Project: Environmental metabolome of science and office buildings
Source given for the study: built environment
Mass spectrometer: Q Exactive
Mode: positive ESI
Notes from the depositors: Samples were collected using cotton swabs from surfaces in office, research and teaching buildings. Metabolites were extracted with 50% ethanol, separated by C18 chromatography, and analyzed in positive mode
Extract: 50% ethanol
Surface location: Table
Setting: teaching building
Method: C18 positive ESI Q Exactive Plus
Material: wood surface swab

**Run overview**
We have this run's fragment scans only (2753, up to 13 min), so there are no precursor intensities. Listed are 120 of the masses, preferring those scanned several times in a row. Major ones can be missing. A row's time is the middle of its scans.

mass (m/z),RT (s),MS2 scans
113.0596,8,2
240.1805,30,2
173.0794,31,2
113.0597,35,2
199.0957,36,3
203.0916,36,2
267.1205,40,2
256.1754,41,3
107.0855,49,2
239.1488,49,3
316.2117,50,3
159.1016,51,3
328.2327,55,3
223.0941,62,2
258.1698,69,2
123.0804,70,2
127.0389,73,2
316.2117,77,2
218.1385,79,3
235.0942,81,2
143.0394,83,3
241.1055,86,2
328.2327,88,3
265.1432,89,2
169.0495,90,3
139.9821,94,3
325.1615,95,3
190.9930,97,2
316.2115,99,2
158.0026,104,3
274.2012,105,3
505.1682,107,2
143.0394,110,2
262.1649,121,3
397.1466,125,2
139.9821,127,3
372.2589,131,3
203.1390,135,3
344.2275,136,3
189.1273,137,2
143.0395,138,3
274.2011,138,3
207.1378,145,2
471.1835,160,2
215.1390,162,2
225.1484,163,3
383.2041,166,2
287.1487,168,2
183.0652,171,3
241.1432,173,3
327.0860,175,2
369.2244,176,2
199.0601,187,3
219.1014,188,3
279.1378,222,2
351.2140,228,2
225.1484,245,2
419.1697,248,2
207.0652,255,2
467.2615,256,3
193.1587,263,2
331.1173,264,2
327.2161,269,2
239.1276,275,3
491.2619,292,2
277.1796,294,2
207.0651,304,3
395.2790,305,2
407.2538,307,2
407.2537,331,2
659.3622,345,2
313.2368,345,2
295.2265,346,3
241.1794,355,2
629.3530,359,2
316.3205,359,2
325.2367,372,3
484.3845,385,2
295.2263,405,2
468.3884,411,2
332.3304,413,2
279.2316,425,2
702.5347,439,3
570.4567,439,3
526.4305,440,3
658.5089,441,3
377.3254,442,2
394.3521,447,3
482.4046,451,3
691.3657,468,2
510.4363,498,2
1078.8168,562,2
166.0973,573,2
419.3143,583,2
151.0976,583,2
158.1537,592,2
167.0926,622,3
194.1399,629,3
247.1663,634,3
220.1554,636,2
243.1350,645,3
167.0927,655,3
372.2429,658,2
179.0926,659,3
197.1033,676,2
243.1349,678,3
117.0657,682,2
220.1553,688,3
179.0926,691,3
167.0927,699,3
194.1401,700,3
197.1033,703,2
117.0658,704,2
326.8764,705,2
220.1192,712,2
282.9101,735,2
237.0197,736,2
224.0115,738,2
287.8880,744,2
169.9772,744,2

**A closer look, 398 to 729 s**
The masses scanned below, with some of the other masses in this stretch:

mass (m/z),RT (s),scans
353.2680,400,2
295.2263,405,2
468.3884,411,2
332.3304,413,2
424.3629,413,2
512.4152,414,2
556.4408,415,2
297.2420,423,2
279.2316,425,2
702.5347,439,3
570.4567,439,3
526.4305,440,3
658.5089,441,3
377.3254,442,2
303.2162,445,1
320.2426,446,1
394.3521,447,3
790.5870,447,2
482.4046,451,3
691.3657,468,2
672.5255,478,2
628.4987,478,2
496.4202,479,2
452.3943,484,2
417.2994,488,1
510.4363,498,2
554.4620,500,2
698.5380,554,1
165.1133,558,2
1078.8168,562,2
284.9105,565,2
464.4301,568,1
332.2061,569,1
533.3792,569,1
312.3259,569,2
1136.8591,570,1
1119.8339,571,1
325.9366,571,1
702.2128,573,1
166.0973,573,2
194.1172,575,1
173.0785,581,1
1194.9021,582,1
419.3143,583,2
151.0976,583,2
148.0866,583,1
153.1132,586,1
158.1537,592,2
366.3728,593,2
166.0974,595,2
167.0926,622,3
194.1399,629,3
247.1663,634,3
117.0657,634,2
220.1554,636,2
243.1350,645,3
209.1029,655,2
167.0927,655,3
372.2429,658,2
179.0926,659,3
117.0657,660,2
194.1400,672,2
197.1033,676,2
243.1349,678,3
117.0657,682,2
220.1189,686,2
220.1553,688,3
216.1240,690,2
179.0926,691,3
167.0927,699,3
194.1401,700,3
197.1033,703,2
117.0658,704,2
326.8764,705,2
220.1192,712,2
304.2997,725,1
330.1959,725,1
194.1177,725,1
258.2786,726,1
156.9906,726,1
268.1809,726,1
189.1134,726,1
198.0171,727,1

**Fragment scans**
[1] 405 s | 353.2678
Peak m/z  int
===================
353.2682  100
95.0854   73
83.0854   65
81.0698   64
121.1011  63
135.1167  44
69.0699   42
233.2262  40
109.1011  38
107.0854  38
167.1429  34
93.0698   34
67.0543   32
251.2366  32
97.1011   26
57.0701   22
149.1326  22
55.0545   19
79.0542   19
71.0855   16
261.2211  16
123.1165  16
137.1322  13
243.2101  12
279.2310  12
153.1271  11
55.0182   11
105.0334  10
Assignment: [M+H]+ of C21H36O4. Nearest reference: MG 18:3; the fit is partial.
Peaks: 55.0545 C4H7+ | 57.0701 C4H9+ | 67.0543 C5H7+ | 69.0699 C5H9+ | 79.0542 C6H7+ | 81.0698 C6H9+ | 83.0854 C6H11+ | 93.0698 C7H9+ | 95.0854 C7H11+ | 97.1011 C7H13+ | 107.0854 C8H11+ | 109.1011 C8H13+ | 121.1011 C9H13+ | 123.1165 C9H15+ | 135.1167 C10H15+ | 137.1322 C10H17+ | 149.1326 C11H17+ | 233.2262 C17H29+ (C4H8O4 lost) | 243.2101 C18H27+ | 261.2211 C18H29O+ (C3H8O3 lost) | 353.2682 C21H37O4+ precursor

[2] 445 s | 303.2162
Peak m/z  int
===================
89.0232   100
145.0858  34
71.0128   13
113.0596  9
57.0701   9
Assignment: [M+H]+ of C16H30O5; best candidate, uncertain: dibutyl 2-butoxybutanedioate, CCCCOC(=O)CC(OCCCC)C(=O)OCCCC.
Peaks: 57.0701 C4H9+ | 71.0128 C3H3O2+ | 89.0232 C3H5O3+ | 113.0596 C6H9O2+ (C10H22O3 lost) | 145.0858 C7H13O3+ (C9H18O2 lost)
Ranked candidates for C16H30O5 [M+H]+: dibutyl 2-butoxybutanedioate, CCCCOC(=O)CC(OCCCC)C(=O)OCCCC 60% | bis(2-methylpropyl) 2-(2-methylpropoxy)butanedioate, CC(C)COC(=O)CC(OCC(C)C)C(=O)OCC(C)C 9% | not listed 31%

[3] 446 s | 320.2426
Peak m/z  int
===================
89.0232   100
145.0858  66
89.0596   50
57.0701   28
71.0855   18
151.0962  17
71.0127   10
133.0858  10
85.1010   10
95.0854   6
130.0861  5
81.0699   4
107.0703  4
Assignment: Appears at about the same time as scan 2, and together they fit one molecule, C16H30O5, as [M+H]+ there and [M+NH4]+ here. The ion is then C16H34NO5+.
Peaks: 57.0701 C4H9+ | 71.0127 C3H3O2+ | 71.0855 C5H11+ | 81.0699 C6H9+ | 85.1010 C6H13+ | 89.0232 C3H5O3+ | 89.0596 C4H9O2+ | 95.0854 C7H11+ | 107.0703 C4H11O3+ | 133.0858 C6H13O3+ (C10H21NO2 lost) | 145.0858 C7H13O3+ (C9H21NO2 lost) | 151.0962 C6H15O4+ (C10H19NO lost)
Ranked candidates for C16H30O5 [M+NH4]+: dibutyl 2-butoxybutanedioate, CCCCOC(=O)CC(OCCCC)C(=O)OCCCC 54% | bis(2-methylpropyl) 2-(2-methylpropoxy)butanedioate, CC(C)COC(=O)CC(OCC(C)C)C(=O)OCC(C)C 15% | bis(2-methylpropyl) 2-butoxybutanedioate, CCCCOC(CC(=O)OCC(C)C)C(=O)OCC(C)C 4% | not listed 27%

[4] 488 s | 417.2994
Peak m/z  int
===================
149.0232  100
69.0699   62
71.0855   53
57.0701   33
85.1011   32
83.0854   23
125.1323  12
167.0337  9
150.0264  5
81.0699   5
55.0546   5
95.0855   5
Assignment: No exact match. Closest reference: a known compound, CC(CC(=O)OCC=CCO)C1CCC2C3CCC4CC(O)CCC4(C)C3CCC12C ([M+H]+ 433.3312), shifted by -16.0313 (-CH4). 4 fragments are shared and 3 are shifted. Ion C26H41O4+, neutral C26H40O4. The scaffold is a hypothesis.
Peaks: 55.0546 C4H7+ | 57.0701 C4H9+ | 69.0699 C5H9+ | 71.0855 C5H11+ | 83.0854 C6H11+ | 85.1011 C6H13+ | 125.1323 C9H17+ | 149.0232 C8H5O3+ | 167.0337 C8H7O4+

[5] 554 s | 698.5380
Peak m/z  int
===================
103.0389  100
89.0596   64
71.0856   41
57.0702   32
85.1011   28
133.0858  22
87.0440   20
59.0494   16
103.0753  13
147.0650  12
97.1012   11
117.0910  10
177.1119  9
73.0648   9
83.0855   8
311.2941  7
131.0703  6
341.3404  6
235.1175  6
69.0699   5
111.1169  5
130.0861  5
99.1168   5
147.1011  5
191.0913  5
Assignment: C36H76NO11+; most likely C36H72O11 as [M+NH4]+. No structure assigned. Likely class: Carboxylic acids and derivatives.
Peaks: 57.0702 C4H9+ | 59.0494 C3H7O+ | 69.0699 C5H9+ | 71.0856 C5H11+ | 73.0648 C4H9O+ | 83.0855 C6H11+ | 85.1011 C6H13+ | 87.0440 C4H7O2+ | 89.0596 C4H9O2+ | 97.1012 C7H13+ | 99.1168 C7H15+ | 103.0389 C4H7O3+ | 103.0753 C5H11O2+ | 111.1169 C8H15+ | 117.0910 C6H13O2+ | 131.0703 C6H11O3+ | 133.0858 C6H13O3+ | 147.0650 C6H11O4+ | 147.1011 C7H15O3+ | 177.1119 C8H17O4+ | 191.0913 C8H15O5+ | 235.1175 C10H19O6+ | 311.2941 C20H39O2+ | 341.3404 C22H45O2+
Ranked candidates for C36H72O11 [M+NH4]+: CCCCCCCCCCCCCCCCCCOCCOCCOCCOCCOCCOCCOCCOCCOCC(=O)O 49% | not listed 51%

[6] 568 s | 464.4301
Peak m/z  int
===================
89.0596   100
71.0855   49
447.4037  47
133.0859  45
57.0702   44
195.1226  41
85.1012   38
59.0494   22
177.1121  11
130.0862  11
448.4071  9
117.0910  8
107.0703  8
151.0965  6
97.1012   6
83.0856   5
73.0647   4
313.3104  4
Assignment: [M+NH4]+ of C26H54O5; a weak lead is 2-[2-[2-(2-octadecoxyethoxy)ethoxy]ethoxy]ethanol, CCCCCCCCCCCCCCCCCCOCCOCCOCCOCCO or something close to it. Likely class: Organooxygen compounds.
Peaks: 57.0702 C4H9+ | 59.0494 C3H7O+ | 71.0855 C5H11+ | 73.0647 C4H9O+ | 83.0856 C6H11+ | 85.1012 C6H13+ | 97.1012 C7H13+ | 107.0703 C4H11O3+ | 117.0910 C6H13O2+ | 151.0965 C6H15O4+ | 195.1226 C8H19O5+ | 447.4037 C26H55O5+ (NH3 lost)
Ranked candidates for C26H54O5 [M+NH4]+: 2-[2-[2-(2-octadecoxyethoxy)ethoxy]ethoxy]ethanol, CCCCCCCCCCCCCCCCCCOCCOCCOCCOCCO 42% | not listed 58%

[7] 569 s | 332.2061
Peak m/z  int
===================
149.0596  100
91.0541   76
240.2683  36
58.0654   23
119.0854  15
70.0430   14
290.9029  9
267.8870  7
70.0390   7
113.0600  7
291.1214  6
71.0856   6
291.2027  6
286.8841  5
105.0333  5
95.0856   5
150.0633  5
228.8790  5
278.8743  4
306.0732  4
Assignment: Tentative composition C16H30NO6+. The call may need more than this one scan.
Peaks: 58.0654 C3H8N+ | 71.0856 C5H11+ | 91.0541 C7H7+ | 95.0856 C7H11+ | 105.0333 C7H5O+ | 113.0600 C6H9O2+ | 119.0854 C9H11+ | 149.0596 C9H9O2+

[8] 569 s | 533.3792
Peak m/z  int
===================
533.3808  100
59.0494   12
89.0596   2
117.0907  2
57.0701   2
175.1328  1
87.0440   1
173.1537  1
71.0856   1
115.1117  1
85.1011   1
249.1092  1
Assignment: Tentative composition C30H54NaO6+. Another ion of the same compound would help confirm this.
Peaks: 57.0701 C4H9+ | 59.0494 C3H7O+ | 71.0856 C5H11+ | 85.1011 C6H13+ | 87.0440 C4H7O2+ | 115.1117 C7H15O+ | 117.0907 C6H13O2+ | 173.1537 C10H21O2+ | 175.1328 C9H19O3+ | 249.1092 C12H18NaO4+ | 533.3808 C30H54NaO6+ precursor

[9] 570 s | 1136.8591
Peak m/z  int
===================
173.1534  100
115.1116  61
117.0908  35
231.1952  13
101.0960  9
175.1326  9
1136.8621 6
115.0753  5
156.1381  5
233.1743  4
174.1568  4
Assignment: By mass alone: 173.1534 C10H21O2+, 117.0908 C6H13O2+, 115.1116 C7H15O+, 115.0753 C6H11O2+, 101.0960 C6H13O+.

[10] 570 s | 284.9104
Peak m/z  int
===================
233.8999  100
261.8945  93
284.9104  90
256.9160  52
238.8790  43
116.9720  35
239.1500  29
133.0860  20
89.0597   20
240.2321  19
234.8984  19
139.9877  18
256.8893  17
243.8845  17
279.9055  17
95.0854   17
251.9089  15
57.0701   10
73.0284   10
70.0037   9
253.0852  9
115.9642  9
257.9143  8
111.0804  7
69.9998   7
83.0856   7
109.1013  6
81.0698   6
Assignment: Likely inorganic or metal-containing ion.

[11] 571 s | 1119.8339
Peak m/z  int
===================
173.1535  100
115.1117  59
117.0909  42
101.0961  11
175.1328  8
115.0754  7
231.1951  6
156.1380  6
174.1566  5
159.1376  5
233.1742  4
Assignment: By mass alone: 173.1535 C10H21O2+, 156.1380 C9H18NO+, 117.0909 C6H13O2+, 115.1117 C7H15O+, 115.0754 C6H11O2+, 101.0961 C6H13O+.

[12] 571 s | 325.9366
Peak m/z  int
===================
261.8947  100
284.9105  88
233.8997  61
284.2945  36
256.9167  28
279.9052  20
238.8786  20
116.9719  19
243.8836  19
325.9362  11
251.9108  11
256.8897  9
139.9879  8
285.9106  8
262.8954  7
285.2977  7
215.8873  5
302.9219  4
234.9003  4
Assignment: Likely inorganic or metal-containing ion.

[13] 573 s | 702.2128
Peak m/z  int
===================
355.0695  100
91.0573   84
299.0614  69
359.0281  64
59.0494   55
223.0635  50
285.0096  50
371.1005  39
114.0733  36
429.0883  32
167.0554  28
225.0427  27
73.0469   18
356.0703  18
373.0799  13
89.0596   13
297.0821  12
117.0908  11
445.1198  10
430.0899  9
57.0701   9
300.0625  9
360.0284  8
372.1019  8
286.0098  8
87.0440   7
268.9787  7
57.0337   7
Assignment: Likely siloxane background ion.

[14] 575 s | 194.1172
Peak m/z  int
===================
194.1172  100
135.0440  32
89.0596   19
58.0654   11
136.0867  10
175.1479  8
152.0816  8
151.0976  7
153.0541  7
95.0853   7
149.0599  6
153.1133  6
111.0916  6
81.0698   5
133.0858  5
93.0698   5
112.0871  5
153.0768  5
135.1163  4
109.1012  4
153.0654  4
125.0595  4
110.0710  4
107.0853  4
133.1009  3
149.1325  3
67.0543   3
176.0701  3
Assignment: C11H16NO2+; most likely C11H15NO2 as [M+H]+. No structure assigned.
Peaks: 58.0654 C3H8N+ (C8H8O2 lost) | 67.0543 C5H7+ (C6H9NO2 lost) | 81.0698 C6H9+ (C5H7NO2 lost) | 93.0698 C7H9+ (C4H7NO2 lost) | 95.0853 C7H11+ (C4H5NO2 lost) | 107.0853 C8H11+ (C3H5NO2 lost) | 109.1012 C8H13+ (C3H3NO2 lost) | 125.0595 C7H9O2+ (C4H7N lost) | 133.1009 C10H13+ (CH3NO2 lost) | 135.0440 C8H7O2+ (C3H9N lost) | 135.1163 C10H15+ (CHNO2 lost) | 149.0599 C9H9O2+ (C2H7N lost) | 194.1172 C11H16NO2+ precursor

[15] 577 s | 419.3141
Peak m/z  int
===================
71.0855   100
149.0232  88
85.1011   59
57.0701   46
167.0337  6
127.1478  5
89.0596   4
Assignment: C26H43O4+; most likely C26H42O4 as [M+H]+. No structure assigned. Likely class: Benzene and substituted derivatives.
Peaks: 57.0701 C4H9+ | 71.0855 C5H11+ | 85.1011 C6H13+ | 127.1478 C9H19+ | 149.0232 C8H5O3+ | 167.0337 C8H7O4+

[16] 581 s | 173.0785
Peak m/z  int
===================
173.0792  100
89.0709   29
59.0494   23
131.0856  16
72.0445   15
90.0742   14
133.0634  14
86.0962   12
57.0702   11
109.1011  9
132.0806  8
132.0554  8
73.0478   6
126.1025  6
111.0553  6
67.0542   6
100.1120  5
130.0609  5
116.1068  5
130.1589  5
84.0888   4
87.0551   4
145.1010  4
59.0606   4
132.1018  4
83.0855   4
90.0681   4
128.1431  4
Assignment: By mass alone: 111.0553 C5H7N2O+, 59.0494 C3H7O+, 57.0702 C4H9+.

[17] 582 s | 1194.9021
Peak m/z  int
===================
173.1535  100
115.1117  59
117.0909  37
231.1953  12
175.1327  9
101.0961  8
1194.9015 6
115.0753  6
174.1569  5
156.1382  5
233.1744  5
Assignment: By mass alone: 173.1535 C10H21O2+, 117.0909 C6H13O2+, 115.1117 C7H15O+, 115.0753 C6H11O2+, 101.0961 C6H13O+.

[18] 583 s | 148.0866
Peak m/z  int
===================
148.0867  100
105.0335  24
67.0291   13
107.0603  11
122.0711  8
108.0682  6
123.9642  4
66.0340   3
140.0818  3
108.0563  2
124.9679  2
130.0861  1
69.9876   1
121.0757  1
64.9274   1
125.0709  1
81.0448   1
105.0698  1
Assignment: Tentative composition C8H10N3+.
Peaks: 66.0340 C4H4N+ (C4H6N2 lost) | 67.0291 C3H3N2+ (C5H7N lost) | 81.0448 C4H5N2+ (C4H5N lost) | 107.0603 C6H7N2+ (C2H3N lost) | 108.0563 C5H6N3+ (C3H4 lost) | 108.0682 C6H8N2+• | 121.0757 C7H9N2+ (HCN lost) | 122.0711 C6H8N3+ (C2H2 lost) | 148.0867 C8H10N3+ precursor

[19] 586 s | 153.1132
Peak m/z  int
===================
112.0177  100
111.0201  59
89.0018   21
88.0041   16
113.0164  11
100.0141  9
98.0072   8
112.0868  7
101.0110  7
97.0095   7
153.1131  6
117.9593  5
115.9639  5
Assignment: Ion formula C7H13N4+; adduct and structure open. A better scan would help confirm this. Much of the strong signal is not assigned to this ion.

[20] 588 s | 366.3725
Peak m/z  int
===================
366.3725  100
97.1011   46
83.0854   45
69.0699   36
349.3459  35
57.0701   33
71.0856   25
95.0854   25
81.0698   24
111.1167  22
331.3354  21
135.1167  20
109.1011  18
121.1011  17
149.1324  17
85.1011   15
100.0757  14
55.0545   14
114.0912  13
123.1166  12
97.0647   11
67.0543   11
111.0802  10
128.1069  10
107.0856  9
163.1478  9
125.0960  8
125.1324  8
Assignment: C24H48NO+; most likely C24H47NO as [M+H]+. No structure assigned. Likely class: Fatty Acyls.
Peaks: 55.0545 C4H7+ | 57.0701 C4H9+ | 67.0543 C5H7+ | 69.0699 C5H9+ | 71.0856 C5H11+ | 81.0698 C6H9+ | 83.0854 C6H11+ | 85.1011 C6H13+ | 95.0854 C7H11+ | 97.0647 C6H9O+ | 97.1011 C7H13+ | 100.0757 C5H10NO+ | 107.0856 C8H11+ | 109.1011 C8H13+ | 111.0802 C7H11O+ | 111.1167 C8H15+ | 114.0912 C6H12NO+ | 121.1011 C9H13+ | 123.1166 C9H15+ | 125.0960 C8H13O+ | 125.1324 C9H17+ | 128.1069 C7H14NO+ | 135.1167 C10H15+ | 149.1324 C11H17+ | 163.1478 C12H19+ | 331.3354 C24H43+ (H2O + NH3 lost) | 349.3459 C24H45O+ (NH3 lost) | 366.3725 C24H48NO+ precursor

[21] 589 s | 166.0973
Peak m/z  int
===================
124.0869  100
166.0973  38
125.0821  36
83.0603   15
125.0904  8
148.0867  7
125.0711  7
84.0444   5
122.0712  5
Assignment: C8H12N3O+; most likely C8H11N3O as [M+H]+. No structure assigned.
Peaks: 83.0603 C4H7N2+ (C4H5NO lost) | 84.0444 C4H6NO+ (C4H6N2 lost) | 122.0712 C6H8N3+ (C2H4O lost) | 124.0869 C6H10N3+ (C2H2O lost) | 125.0711 C6H9N2O+ (C2H3N lost) | 148.0867 C8H10N3+ (H2O lost) | 166.0973 C8H12N3O+ precursor
Ranked candidates for C8H11N3O [M+H]+: N-(2,5-dimethylpyrimidin-4-yl)acetamide, CC(=O)Nc1nc(C)ncc1C (in silico) 9% | CC(=O)Nc1cnc(C)nc1C (in silico) 4% | CC(=O)Nc1nc(C)cnc1C (in silico) 4% | not listed 83%

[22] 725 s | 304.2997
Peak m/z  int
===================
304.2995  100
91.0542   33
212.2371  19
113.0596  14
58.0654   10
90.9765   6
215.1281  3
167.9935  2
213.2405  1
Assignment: [M]+ of C21H38N; a weak lead is Benzododecinium, CCCCCCCCCCCC[N+](C)(C)Cc1ccccc1 or something close to it. Likely class: Benzene and substituted derivatives.
Peaks: 58.0654 C3H8N+ | 91.0542 C7H7+ | 212.2371 C14H30N+ (C7H8 lost) | 304.2995 C21H38N+ precursor

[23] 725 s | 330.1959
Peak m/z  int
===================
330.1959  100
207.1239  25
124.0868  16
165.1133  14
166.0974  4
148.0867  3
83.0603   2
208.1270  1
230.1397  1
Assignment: By mass alone: 166.0974 C8H12N3O+, 165.1133 C8H13N4+, 148.0867 C8H10N3+, 124.0868 C6H10N3+, 83.0603 C4H7N2+.

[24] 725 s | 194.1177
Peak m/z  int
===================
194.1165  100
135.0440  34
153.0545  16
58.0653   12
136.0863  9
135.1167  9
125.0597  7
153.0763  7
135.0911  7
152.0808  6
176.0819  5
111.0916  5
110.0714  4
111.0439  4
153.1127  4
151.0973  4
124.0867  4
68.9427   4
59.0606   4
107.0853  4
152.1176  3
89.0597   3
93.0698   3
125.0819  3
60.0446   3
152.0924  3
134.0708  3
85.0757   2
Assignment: C11H16NO2+; most likely C11H15NO2 as [M+H]+. No structure assigned.

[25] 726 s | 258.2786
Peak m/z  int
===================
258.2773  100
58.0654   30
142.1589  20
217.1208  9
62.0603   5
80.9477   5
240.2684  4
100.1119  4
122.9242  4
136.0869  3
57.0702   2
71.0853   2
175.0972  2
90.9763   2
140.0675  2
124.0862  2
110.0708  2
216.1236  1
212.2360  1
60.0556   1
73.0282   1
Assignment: Mass differences fit H2O to 240.2684. Formula candidates: C16H36NO+, score 0.90. If right, neutral C16H35NO, [M+H]+. Under C16H36NO+: assigned ions: 240.2684 C16H34N+, 142.1589 C9H20N+, 100.1119 C6H14N+, 71.0853 C5H11+, 62.0603 C2H8NO+, 58.0654 C3H8N+, 57.0702 C4H9+.

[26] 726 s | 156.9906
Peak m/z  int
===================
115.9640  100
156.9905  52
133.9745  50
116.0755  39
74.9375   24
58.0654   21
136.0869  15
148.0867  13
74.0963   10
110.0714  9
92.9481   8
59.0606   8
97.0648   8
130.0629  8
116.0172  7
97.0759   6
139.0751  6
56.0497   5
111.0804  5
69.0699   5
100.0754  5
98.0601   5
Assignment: Probably not a sample metabolite as such: nickel adduct ion, NiC4H7N2O+.

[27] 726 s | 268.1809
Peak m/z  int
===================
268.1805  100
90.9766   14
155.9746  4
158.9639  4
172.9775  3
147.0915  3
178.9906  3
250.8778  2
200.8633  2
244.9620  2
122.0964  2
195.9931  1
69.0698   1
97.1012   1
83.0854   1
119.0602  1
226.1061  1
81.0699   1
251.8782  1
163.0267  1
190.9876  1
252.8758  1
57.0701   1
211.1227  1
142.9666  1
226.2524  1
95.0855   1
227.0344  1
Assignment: Tentative composition C17H22N3+. The call may need more than this one scan.

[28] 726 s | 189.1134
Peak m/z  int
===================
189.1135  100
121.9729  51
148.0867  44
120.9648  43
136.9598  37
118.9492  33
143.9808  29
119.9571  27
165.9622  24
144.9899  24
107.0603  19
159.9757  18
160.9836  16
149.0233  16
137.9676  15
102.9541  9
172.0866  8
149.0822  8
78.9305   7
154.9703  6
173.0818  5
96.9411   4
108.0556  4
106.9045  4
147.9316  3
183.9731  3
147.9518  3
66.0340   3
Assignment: Ion formula C10H13N4+; adduct and structure open. A better scan would help confirm this. Much of the strong signal is not assigned to this ion.

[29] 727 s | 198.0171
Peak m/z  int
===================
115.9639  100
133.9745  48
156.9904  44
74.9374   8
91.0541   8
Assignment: Likely inorganic or metal-containing ion.

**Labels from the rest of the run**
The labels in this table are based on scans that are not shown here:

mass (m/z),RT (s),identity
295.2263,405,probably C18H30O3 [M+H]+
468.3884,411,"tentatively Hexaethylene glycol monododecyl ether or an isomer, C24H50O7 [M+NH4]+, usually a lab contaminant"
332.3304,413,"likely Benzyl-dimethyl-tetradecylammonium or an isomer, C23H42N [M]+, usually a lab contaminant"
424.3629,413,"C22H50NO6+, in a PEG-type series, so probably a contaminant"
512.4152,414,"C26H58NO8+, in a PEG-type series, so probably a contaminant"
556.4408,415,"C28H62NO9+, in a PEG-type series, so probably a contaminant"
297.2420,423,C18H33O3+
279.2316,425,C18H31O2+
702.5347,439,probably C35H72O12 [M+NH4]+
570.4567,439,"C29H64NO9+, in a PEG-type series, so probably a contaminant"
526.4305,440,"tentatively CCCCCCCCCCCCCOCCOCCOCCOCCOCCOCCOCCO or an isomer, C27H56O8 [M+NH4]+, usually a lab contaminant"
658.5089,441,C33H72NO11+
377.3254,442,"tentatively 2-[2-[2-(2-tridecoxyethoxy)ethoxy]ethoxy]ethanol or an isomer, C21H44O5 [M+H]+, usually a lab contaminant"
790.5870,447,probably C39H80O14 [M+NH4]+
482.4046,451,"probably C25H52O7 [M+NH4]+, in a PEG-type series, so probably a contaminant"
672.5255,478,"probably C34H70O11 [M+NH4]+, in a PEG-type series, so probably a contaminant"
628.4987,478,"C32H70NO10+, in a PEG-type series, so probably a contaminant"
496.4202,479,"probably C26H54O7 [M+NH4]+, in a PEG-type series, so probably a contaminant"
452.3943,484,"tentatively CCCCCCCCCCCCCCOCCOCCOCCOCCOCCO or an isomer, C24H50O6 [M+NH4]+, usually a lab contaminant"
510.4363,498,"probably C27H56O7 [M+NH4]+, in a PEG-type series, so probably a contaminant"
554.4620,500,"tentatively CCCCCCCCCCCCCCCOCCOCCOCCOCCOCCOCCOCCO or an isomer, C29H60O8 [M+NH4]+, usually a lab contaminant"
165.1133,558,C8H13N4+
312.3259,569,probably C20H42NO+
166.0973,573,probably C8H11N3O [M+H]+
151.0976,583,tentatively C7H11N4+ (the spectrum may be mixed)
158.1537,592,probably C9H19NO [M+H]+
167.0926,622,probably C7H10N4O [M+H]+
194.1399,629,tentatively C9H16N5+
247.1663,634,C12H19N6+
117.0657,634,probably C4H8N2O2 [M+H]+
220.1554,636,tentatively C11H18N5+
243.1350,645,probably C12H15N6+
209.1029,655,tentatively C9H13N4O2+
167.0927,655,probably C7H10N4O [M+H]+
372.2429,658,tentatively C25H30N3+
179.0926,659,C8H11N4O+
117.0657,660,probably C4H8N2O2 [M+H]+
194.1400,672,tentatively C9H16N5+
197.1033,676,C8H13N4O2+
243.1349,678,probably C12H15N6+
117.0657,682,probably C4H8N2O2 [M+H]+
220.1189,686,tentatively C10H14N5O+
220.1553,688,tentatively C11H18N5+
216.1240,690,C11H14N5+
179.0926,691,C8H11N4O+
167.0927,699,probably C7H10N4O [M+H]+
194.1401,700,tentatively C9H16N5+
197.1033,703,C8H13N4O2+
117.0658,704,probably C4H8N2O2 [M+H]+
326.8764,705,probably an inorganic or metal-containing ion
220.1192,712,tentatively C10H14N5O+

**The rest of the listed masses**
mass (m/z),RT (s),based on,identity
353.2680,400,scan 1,"tentatively MG 18:3 or an isomer, C21H36O4 [M+H]+"
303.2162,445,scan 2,"tentatively dibutyl 2-butoxybutanedioate, C16H30O5 [M+H]+, usually a lab contaminant"
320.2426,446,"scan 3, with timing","probably [M+NH4]+ of the molecule that gives 303.2162 (tentatively dibutyl 2-butoxybutanedioate), usually a lab contaminant"
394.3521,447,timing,"probably [M+NH4]+ of the molecule that gives 377.3254 (C21H44O5), usually a lab contaminant"
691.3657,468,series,"likely an ethoxylated polymer, in a series with steps of C2H4O"
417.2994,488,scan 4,probably C26H40O4 [M+H]+
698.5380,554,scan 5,probably C36H72O11 [M+NH4]+
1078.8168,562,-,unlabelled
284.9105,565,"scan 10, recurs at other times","probably an inorganic or metal-containing ion (perhaps background, or a peak's tail)"
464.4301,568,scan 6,"tentatively 2-[2-[2-(2-octadecoxyethoxy)ethoxy]ethoxy]ethanol or an isomer, C26H54O5 [M+NH4]+, usually a lab contaminant"
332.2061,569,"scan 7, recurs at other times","tentatively C16H30NO6+ (perhaps background, or a peak's tail)"
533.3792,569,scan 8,tentatively C30H54NaO6+
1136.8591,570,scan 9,unlabelled
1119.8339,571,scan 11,unlabelled
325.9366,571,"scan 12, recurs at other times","probably an inorganic or metal-containing ion (perhaps background, or a peak's tail)"
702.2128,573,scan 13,probably a siloxane background ion
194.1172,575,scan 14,probably C11H15NO2 [M+H]+
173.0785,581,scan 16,unlabelled
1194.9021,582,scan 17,unlabelled
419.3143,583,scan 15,probably C26H42O4 [M+H]+
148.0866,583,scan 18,tentatively C8H10N3+
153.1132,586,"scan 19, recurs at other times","probably C7H13N4+ (the spectrum may be mixed) (perhaps background, or a peak's tail)"
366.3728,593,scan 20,probably C24H47NO [M+H]+
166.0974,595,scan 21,probably C8H11N3O [M+H]+
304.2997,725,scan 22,"tentatively Benzododecinium or an isomer, C21H38N [M]+, usually a lab contaminant"
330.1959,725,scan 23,unlabelled
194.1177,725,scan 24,probably C11H15NO2 [M+H]+
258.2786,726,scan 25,unlabelled
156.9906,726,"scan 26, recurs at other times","probably a nickel adduct ion (perhaps background, or a peak's tail)"
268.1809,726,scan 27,tentatively C17H22N3+
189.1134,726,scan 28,probably C10H13N4+ (the spectrum may be mixed)
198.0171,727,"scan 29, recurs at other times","probably an inorganic or metal-containing ion (perhaps background, or a peak's tail)"

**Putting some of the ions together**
- At 442 s, 2 masses probably come from one molecule, tentatively 2-[2-[2-(2-tridecoxyethoxy)ethoxy]ethoxy]ethanol or an isomer (C21H44O5), usually a lab contaminant: 377.3254 [M+H]+ and 394.3521 [M+NH4]+.
- At 445 s, 2 masses probably come from one molecule, tentatively dibutyl 2-butoxybutanedioate (C16H30O5), usually a lab contaminant: 303.2162 [M+H]+ and 320.2426 [M+NH4]+.